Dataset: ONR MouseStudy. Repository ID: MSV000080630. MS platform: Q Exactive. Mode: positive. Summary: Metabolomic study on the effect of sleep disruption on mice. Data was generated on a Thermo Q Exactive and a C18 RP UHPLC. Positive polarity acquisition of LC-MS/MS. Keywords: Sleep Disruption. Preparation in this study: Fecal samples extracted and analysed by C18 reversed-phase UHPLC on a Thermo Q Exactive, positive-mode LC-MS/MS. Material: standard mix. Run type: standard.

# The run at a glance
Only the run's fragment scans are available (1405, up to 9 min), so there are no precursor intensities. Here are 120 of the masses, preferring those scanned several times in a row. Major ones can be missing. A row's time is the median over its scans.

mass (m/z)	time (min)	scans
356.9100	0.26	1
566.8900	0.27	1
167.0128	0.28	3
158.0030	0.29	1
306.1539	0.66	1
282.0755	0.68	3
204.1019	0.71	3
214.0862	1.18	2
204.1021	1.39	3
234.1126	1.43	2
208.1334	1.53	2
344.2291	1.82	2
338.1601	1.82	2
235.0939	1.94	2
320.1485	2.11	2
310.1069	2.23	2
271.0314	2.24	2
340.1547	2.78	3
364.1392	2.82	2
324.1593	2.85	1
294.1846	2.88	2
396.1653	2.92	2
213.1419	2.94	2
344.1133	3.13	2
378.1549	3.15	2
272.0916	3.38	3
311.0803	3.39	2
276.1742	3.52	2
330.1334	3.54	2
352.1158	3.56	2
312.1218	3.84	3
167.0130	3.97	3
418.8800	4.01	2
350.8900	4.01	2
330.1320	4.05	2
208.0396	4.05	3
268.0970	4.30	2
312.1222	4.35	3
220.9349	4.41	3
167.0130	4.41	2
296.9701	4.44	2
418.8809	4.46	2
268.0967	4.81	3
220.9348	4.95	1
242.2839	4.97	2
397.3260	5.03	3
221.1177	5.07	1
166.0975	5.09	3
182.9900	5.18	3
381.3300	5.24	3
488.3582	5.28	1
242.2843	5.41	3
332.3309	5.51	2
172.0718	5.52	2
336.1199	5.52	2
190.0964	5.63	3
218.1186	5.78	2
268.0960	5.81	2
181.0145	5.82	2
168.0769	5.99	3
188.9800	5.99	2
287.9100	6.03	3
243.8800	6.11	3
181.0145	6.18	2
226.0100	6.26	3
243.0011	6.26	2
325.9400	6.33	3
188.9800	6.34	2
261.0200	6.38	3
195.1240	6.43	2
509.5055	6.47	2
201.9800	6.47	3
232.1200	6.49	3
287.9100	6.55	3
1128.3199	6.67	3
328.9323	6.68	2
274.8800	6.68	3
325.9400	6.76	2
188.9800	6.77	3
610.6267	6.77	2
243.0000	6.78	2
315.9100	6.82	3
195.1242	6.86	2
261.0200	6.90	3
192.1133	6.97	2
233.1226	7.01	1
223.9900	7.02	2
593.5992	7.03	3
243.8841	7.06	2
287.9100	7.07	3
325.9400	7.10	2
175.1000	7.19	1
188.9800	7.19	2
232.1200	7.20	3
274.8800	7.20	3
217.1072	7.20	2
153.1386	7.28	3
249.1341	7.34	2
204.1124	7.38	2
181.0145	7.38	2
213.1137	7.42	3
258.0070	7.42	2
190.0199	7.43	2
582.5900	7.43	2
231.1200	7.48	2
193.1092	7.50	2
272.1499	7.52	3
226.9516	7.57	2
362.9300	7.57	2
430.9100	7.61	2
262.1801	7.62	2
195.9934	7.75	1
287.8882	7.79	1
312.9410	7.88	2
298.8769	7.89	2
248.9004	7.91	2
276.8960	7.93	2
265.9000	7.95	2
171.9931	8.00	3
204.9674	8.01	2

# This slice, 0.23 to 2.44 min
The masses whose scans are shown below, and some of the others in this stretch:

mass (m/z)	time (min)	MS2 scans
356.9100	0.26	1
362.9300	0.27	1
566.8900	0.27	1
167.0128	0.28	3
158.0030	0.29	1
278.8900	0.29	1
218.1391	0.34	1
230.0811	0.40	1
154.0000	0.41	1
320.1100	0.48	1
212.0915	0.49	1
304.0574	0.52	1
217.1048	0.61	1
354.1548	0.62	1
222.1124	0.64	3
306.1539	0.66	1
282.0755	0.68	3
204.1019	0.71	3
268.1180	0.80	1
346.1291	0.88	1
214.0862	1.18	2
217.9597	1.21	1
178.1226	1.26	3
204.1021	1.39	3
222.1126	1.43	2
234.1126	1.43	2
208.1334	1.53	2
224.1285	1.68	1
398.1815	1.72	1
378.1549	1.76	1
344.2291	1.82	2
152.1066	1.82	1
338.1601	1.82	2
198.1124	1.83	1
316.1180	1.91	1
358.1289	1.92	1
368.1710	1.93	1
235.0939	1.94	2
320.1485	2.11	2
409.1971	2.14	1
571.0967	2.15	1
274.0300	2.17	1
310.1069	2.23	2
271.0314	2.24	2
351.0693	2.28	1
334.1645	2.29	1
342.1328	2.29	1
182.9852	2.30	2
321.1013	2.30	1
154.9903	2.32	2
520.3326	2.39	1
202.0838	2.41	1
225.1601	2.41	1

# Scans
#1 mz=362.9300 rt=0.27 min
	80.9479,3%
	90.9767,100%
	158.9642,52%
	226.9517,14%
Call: Reads as salt cluster ion. (p = 0.97)

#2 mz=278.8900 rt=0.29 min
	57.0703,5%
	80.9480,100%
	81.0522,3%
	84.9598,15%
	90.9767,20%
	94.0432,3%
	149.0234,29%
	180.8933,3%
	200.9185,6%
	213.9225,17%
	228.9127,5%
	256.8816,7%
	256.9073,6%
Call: Reads as inorganic or metal-containing ion. (p = 0.80)

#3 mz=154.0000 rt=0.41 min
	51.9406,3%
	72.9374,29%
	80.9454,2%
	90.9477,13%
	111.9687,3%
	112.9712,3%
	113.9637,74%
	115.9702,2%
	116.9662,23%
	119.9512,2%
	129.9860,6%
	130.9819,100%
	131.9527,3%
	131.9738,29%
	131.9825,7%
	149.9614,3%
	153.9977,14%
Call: Reads as inorganic or metal-containing ion. (p = 0.80)

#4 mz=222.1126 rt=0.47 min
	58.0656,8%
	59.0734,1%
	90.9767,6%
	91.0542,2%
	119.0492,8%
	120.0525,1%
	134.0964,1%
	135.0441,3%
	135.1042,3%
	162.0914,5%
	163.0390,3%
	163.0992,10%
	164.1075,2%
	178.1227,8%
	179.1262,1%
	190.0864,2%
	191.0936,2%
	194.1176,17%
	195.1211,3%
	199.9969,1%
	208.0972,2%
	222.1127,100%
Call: Composition C12H16NO3+; not identified further. (p = 0.97).
Peaks:
- 222.1127 C12H16NO3+ (precursor)
- 208.0972 C11H14NO3+ (CH2 lost)
- 194.1176 C11H16NO2+ (CO lost)
- 191.0936 C11H13NO2+•
- 190.0864 C11H12NO2+ (CH4O lost)
- 178.1227 C11H16NO+ (CO2 lost)
- 164.1075 C10H14NO+ (C2H2O2 lost)
- 163.0992 C10H13NO+•
- 163.0390 C9H7O3+ (C3H9N lost)
- 162.0914 C10H12NO+ (C2H4O2 lost)
- 135.1042 C9H13N+•
- 135.0441 C8H7O2+ (C4H9NO lost)
- 134.0964 C9H12N+ (C3H4O3 lost)
- 119.0492 C8H7O+ (C4H9NO2 lost)
- 91.0542 C7H7+ (C5H9NO3 lost)
- 58.0656 C3H8N+ (C9H8O3 lost)

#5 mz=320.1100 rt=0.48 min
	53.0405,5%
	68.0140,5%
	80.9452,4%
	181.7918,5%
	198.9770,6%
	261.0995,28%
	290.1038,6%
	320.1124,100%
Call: Ion C14H19NNaO6+, likely [M+Na]+ of C14H19NO6; structure open. Another ion of the same compound would help confirm this. (p = 0.77).
Peaks:
- 320.1124 C14H19NNaO6+ (precursor)
- 261.0995 C14H15NO4+•
- 68.0140 C3H2NO+

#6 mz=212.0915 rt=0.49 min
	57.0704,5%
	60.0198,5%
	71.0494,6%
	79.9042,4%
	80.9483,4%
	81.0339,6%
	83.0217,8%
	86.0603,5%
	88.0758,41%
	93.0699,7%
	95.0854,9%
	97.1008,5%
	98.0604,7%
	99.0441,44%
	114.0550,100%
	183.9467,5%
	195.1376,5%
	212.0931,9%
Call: Composition C10H14NO4+; not identified further. (p = 0.99).
Peaks:
- 212.0931 C10H14NO4+ (precursor)
- 114.0550 C5H8NO2+ (C5H6O2 lost)
- 99.0441 C5H7O2+ (C5H7NO2 lost)
- 98.0604 C5H8NO+ (C5H6O3 lost)
- 97.1008 C7H13+ (C3HNO4 lost)
- 95.0854 C7H11+ (C3H3NO4 lost)
- 93.0699 C7H9+ (C3H5NO4 lost)
- 88.0758 C4H10NO+ (C6H4O3 lost)
- 86.0603 C4H8NO+ (C6H6O3 lost)
- 81.0339 C5H5O+ (C5H9NO3 lost)
- 71.0494 C4H7O+ (C6H7NO3 lost)
- 57.0704 C4H9+ (C6H5NO4 lost)

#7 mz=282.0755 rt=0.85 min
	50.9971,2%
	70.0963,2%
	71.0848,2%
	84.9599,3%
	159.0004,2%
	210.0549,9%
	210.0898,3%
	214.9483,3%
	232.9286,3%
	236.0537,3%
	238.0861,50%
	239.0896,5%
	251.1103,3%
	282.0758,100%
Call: Losses from the precursor: CO2 to 238.0861. Candidate ion formulas, none certain: C8H16N3O6S+ 0.09.

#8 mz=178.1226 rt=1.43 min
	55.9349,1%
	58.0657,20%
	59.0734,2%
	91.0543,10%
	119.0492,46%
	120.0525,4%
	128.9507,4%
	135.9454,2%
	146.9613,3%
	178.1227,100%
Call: Composition C11H16NO+; not identified further. (p = 1.00). Class: Benzene and substituted derivatives.
Possible structures for C11H16NO [M]+ (probability):
- 34% (3-formylphenyl)methyl-trimethylazanium, C[N+](C)(C)Cc1cccc(C=O)c1
- 27% (2-formylphenyl)methyl-trimethylazanium, C[N+](C)(C)Cc1ccccc1C=O
- 16% trimethyl(phenacyl)azanium, C[N+](C)(C)CC(=O)c1ccccc1
- 4% (4-formylphenyl)methyl-trimethylazanium, C[N+](C)(C)Cc1ccc(C=O)cc1
- 19% other
Peaks:
- 178.1227 C11H16NO+ (precursor)
- 119.0492 C8H7O+ (C3H9N lost)
- 91.0543 C7H7+ (C4H9NO lost)
- 58.0657 C3H8N+ (C8H8O lost)

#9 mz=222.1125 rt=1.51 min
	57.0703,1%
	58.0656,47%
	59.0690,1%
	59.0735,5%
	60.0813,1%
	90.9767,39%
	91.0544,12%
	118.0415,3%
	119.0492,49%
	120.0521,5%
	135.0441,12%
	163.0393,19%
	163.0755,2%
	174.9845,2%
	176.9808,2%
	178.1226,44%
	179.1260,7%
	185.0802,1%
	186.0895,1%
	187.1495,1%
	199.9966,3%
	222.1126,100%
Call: Composition C12H16NO3+; not identified further. (p = 1.00).
Possible structures for C12H16NO3 [M]+ (probability):
- 9% C[N+](C)(C)CC(=O)c1ccc(C(=O)O)cc1 (in silico)
- 7% C[N+](C)(C)C(C(=O)O)C(=O)c1ccccc1 (in silico)
- 84% other
Peaks:
- 222.1126 C12H16NO3+ (precursor)
- 178.1226 C11H16NO+ (CO2 lost)
- 163.0755 C10H11O2+ (C2H5NO lost)
- 163.0393 C9H7O3+ (C3H9N lost)
- 135.0441 C8H7O2+ (C4H9NO lost)
- 119.0492 C8H7O+ (C4H9NO2 lost)
- 91.0544 C7H7+ (C5H9NO3 lost)
- 58.0656 C3H8N+ (C9H8O3 lost)

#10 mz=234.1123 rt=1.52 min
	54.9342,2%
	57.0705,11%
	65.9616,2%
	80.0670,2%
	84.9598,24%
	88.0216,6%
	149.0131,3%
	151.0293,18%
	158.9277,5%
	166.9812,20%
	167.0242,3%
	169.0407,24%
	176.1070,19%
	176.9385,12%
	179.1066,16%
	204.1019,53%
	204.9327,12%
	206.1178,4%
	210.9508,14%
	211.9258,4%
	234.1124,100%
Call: Tentative composition C13H16NO3+. The call may need more than this one scan.

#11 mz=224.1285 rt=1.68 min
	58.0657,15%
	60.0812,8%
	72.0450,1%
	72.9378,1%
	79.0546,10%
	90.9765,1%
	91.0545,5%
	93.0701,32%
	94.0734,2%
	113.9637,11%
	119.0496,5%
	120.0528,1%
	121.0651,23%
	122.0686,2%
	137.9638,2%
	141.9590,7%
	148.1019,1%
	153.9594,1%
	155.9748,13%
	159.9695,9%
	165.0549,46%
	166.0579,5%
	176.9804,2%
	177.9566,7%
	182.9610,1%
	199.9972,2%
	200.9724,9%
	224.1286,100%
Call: Composition C12H18NO3+; not identified further. (p = 1.00).
Peaks:
- 224.1286 C12H18NO3+ (precursor)
- 165.0549 C9H9O3+ (C3H9N lost)
- 121.0651 C8H9O+ (C4H9NO2 lost)
- 119.0496 C8H7O+ (C4H11NO2 lost)
- 93.0701 C7H9+ (C5H9NO3 lost)
- 91.0545 C7H7+ (C5H11NO3 lost)
- 79.0546 C6H7+ (C6H11NO3 lost)
- 60.0812 C3H10N+ (C9H8O3 lost)
- 58.0657 C3H8N+ (C9H10O3 lost)

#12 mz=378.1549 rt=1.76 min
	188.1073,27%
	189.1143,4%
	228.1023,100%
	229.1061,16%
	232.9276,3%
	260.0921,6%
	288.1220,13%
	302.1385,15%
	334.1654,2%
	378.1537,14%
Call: Candidate ion formulas, none certain: C19H24NO7+ 0.76. Under C19H24NO7+: peaks explained: 302.1385 C17H20NO4+, 288.1220 C16H18NO4+, 260.0921 C14H14NO4+, 228.1023 C14H14NO2+, 188.1073 C12H14NO+.

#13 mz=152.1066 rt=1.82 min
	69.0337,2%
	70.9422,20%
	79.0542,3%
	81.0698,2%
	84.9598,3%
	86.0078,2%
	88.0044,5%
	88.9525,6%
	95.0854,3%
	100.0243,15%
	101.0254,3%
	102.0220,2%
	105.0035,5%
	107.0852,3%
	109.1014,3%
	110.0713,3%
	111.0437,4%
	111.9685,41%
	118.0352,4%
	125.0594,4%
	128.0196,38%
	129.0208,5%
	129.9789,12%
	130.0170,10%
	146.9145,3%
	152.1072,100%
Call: Tentative composition C9H14NO+. May be an in-source fragment. Much of the strong signal is not assigned to this ion.

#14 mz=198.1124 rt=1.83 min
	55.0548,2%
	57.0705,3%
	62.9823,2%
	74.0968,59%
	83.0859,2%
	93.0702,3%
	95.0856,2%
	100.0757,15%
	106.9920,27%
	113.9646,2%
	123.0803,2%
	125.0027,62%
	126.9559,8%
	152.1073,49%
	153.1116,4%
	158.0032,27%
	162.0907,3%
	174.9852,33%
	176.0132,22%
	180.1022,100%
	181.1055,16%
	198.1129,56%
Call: Ion C10H16NO3+, likely [M+H]+ of C10H15NO3; structure open. (p = 0.83).
Peaks:
- 198.1129 C10H16NO3+ (precursor)
- 180.1022 C10H14NO2+ (H2O lost)
- 152.1073 C9H14NO+ (CH2O2 lost)
- 100.0757 C5H10NO+ (C5H6O2 lost)
- 74.0968 C4H12N+ (C6H4O3 lost)

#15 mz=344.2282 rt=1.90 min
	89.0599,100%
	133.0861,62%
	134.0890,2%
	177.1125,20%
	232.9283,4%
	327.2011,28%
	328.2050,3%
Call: Best structure, with high confidence: heptaethylene glycol, OCCOCCOCCOCCOCCOCCOCCO (C14H30O8, [M+NH4]+). (p = 0.96). Class: Organooxygen compounds.
Possible structures for C14H30O8 [M+NH4]+ (probability):
- 96% heptaethylene glycol, OCCOCCOCCOCCOCCOCCOCCO
- 4% other
Peaks:
- 327.2011 C14H31O8+ (NH3 lost)
- 177.1125 C8H17O4+ (piece *CCOCCOCCOCCO)
- 133.0861 C6H13O3+ (piece *CCOCCOCCO)
- 89.0599 C4H9O2+ (piece *CCOCCO)

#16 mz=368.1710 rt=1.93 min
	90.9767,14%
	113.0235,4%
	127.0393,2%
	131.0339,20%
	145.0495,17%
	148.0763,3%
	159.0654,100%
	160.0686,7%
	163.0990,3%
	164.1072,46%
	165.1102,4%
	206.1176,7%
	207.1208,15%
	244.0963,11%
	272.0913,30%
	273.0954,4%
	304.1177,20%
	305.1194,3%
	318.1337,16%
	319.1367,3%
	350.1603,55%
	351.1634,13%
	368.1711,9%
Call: Ion C18H26NO7+, likely [M+H]+ of C18H25NO7; structure open. (p = 0.85).
Peaks:
- 368.1711 C18H26NO7+ (precursor)
- 350.1603 C18H24NO6+ (H2O lost)
- 318.1337 C17H20NO5+
- 304.1177 C16H18NO5+
- 272.0913 C15H14NO4+
- 206.1176 C12H16NO2+ (C6H10O5 lost)
- 164.1072 C10H14NO+
- 159.0654 C7H11O4+
- 145.0495 C6H9O4+
- 131.0339 C5H7O4+

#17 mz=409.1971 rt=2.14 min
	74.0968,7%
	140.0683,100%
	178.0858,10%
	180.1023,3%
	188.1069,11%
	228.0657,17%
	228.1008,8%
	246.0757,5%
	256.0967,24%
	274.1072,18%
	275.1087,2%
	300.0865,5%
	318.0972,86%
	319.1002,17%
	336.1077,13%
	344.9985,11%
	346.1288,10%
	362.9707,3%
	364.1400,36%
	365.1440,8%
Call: Losses from the precursor: C2H7N to 364.1400. Low-mass fragments fit 74.0968 C4H12N+.

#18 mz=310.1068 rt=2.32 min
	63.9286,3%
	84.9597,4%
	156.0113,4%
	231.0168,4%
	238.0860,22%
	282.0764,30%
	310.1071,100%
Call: Ion C18H16NO4+, likely [M+H]+ of C18H15NO4; structure open. This scan alone may not settle the call. (p = 0.75).
Peaks:
- 310.1071 C18H16NO4+ (precursor)
- 282.0764 C16H12NO4+ (C2H4 lost)
- 238.0860 C15H12NO2+ (C3H4O2 lost)

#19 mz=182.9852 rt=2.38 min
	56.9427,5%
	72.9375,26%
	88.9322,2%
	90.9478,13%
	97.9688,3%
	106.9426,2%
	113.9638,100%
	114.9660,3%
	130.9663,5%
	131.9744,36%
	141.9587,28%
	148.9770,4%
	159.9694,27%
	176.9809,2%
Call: Reads as inorganic or metal-containing ion. (p = 0.80)

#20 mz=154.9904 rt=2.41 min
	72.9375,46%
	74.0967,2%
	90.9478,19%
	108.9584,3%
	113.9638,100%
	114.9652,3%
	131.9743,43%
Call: Reads as inorganic or metal-containing ion. (p = 0.80)

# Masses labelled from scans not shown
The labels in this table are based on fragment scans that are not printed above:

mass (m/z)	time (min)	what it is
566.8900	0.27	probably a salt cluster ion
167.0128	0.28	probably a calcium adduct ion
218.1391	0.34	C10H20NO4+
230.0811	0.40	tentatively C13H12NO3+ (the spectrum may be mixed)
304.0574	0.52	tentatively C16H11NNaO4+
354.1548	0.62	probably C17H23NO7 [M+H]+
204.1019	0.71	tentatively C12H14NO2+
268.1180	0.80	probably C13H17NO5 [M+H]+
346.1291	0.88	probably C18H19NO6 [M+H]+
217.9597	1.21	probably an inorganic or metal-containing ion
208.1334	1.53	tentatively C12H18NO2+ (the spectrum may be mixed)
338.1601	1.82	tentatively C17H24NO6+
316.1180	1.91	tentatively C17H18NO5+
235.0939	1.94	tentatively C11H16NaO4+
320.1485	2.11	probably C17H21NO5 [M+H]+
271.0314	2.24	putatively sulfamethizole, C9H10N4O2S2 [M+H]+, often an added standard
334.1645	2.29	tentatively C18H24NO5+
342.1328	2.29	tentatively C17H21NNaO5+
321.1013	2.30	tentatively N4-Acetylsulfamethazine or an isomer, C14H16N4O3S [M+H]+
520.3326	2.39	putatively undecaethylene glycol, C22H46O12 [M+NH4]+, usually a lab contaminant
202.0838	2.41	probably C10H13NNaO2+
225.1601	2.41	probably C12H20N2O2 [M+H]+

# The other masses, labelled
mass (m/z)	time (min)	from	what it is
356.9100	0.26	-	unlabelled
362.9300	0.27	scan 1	probably a salt cluster ion
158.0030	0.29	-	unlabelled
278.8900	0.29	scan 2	probably an inorganic or metal-containing ion
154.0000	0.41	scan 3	probably an inorganic or metal-containing ion
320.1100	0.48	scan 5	probably C14H19NO6 [M+Na]+
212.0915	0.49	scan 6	C10H14NO4+
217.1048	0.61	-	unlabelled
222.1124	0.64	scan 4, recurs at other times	C12H16NO3+ (perhaps background, or a peak's tail)
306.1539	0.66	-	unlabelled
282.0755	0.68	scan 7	unlabelled
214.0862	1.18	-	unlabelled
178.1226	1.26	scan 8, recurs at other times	C11H16NO+ (perhaps background, or a peak's tail)
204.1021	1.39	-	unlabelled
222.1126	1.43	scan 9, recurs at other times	C12H16NO3+ (perhaps background, or a peak's tail)
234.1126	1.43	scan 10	tentatively C13H16NO3+
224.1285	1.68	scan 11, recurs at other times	C12H18NO3+ (perhaps background, or a peak's tail)
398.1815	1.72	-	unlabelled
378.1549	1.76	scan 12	unlabelled
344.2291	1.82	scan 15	heptaethylene glycol, C14H30O8 [M+NH4]+, usually a lab contaminant
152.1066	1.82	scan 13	tentatively C9H14NO+ (the spectrum may be mixed)
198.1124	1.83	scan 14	probably C10H15NO3 [M+H]+
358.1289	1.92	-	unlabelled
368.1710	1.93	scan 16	probably C18H25NO7 [M+H]+
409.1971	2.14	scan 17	unlabelled
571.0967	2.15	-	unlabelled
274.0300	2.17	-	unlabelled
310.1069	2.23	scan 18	probably C18H15NO4 [M+H]+
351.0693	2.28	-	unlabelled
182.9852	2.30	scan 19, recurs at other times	probably an inorganic or metal-containing ion (perhaps background, or a peak's tail)
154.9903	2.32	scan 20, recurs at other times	probably an inorganic or metal-containing ion (perhaps background, or a peak's tail)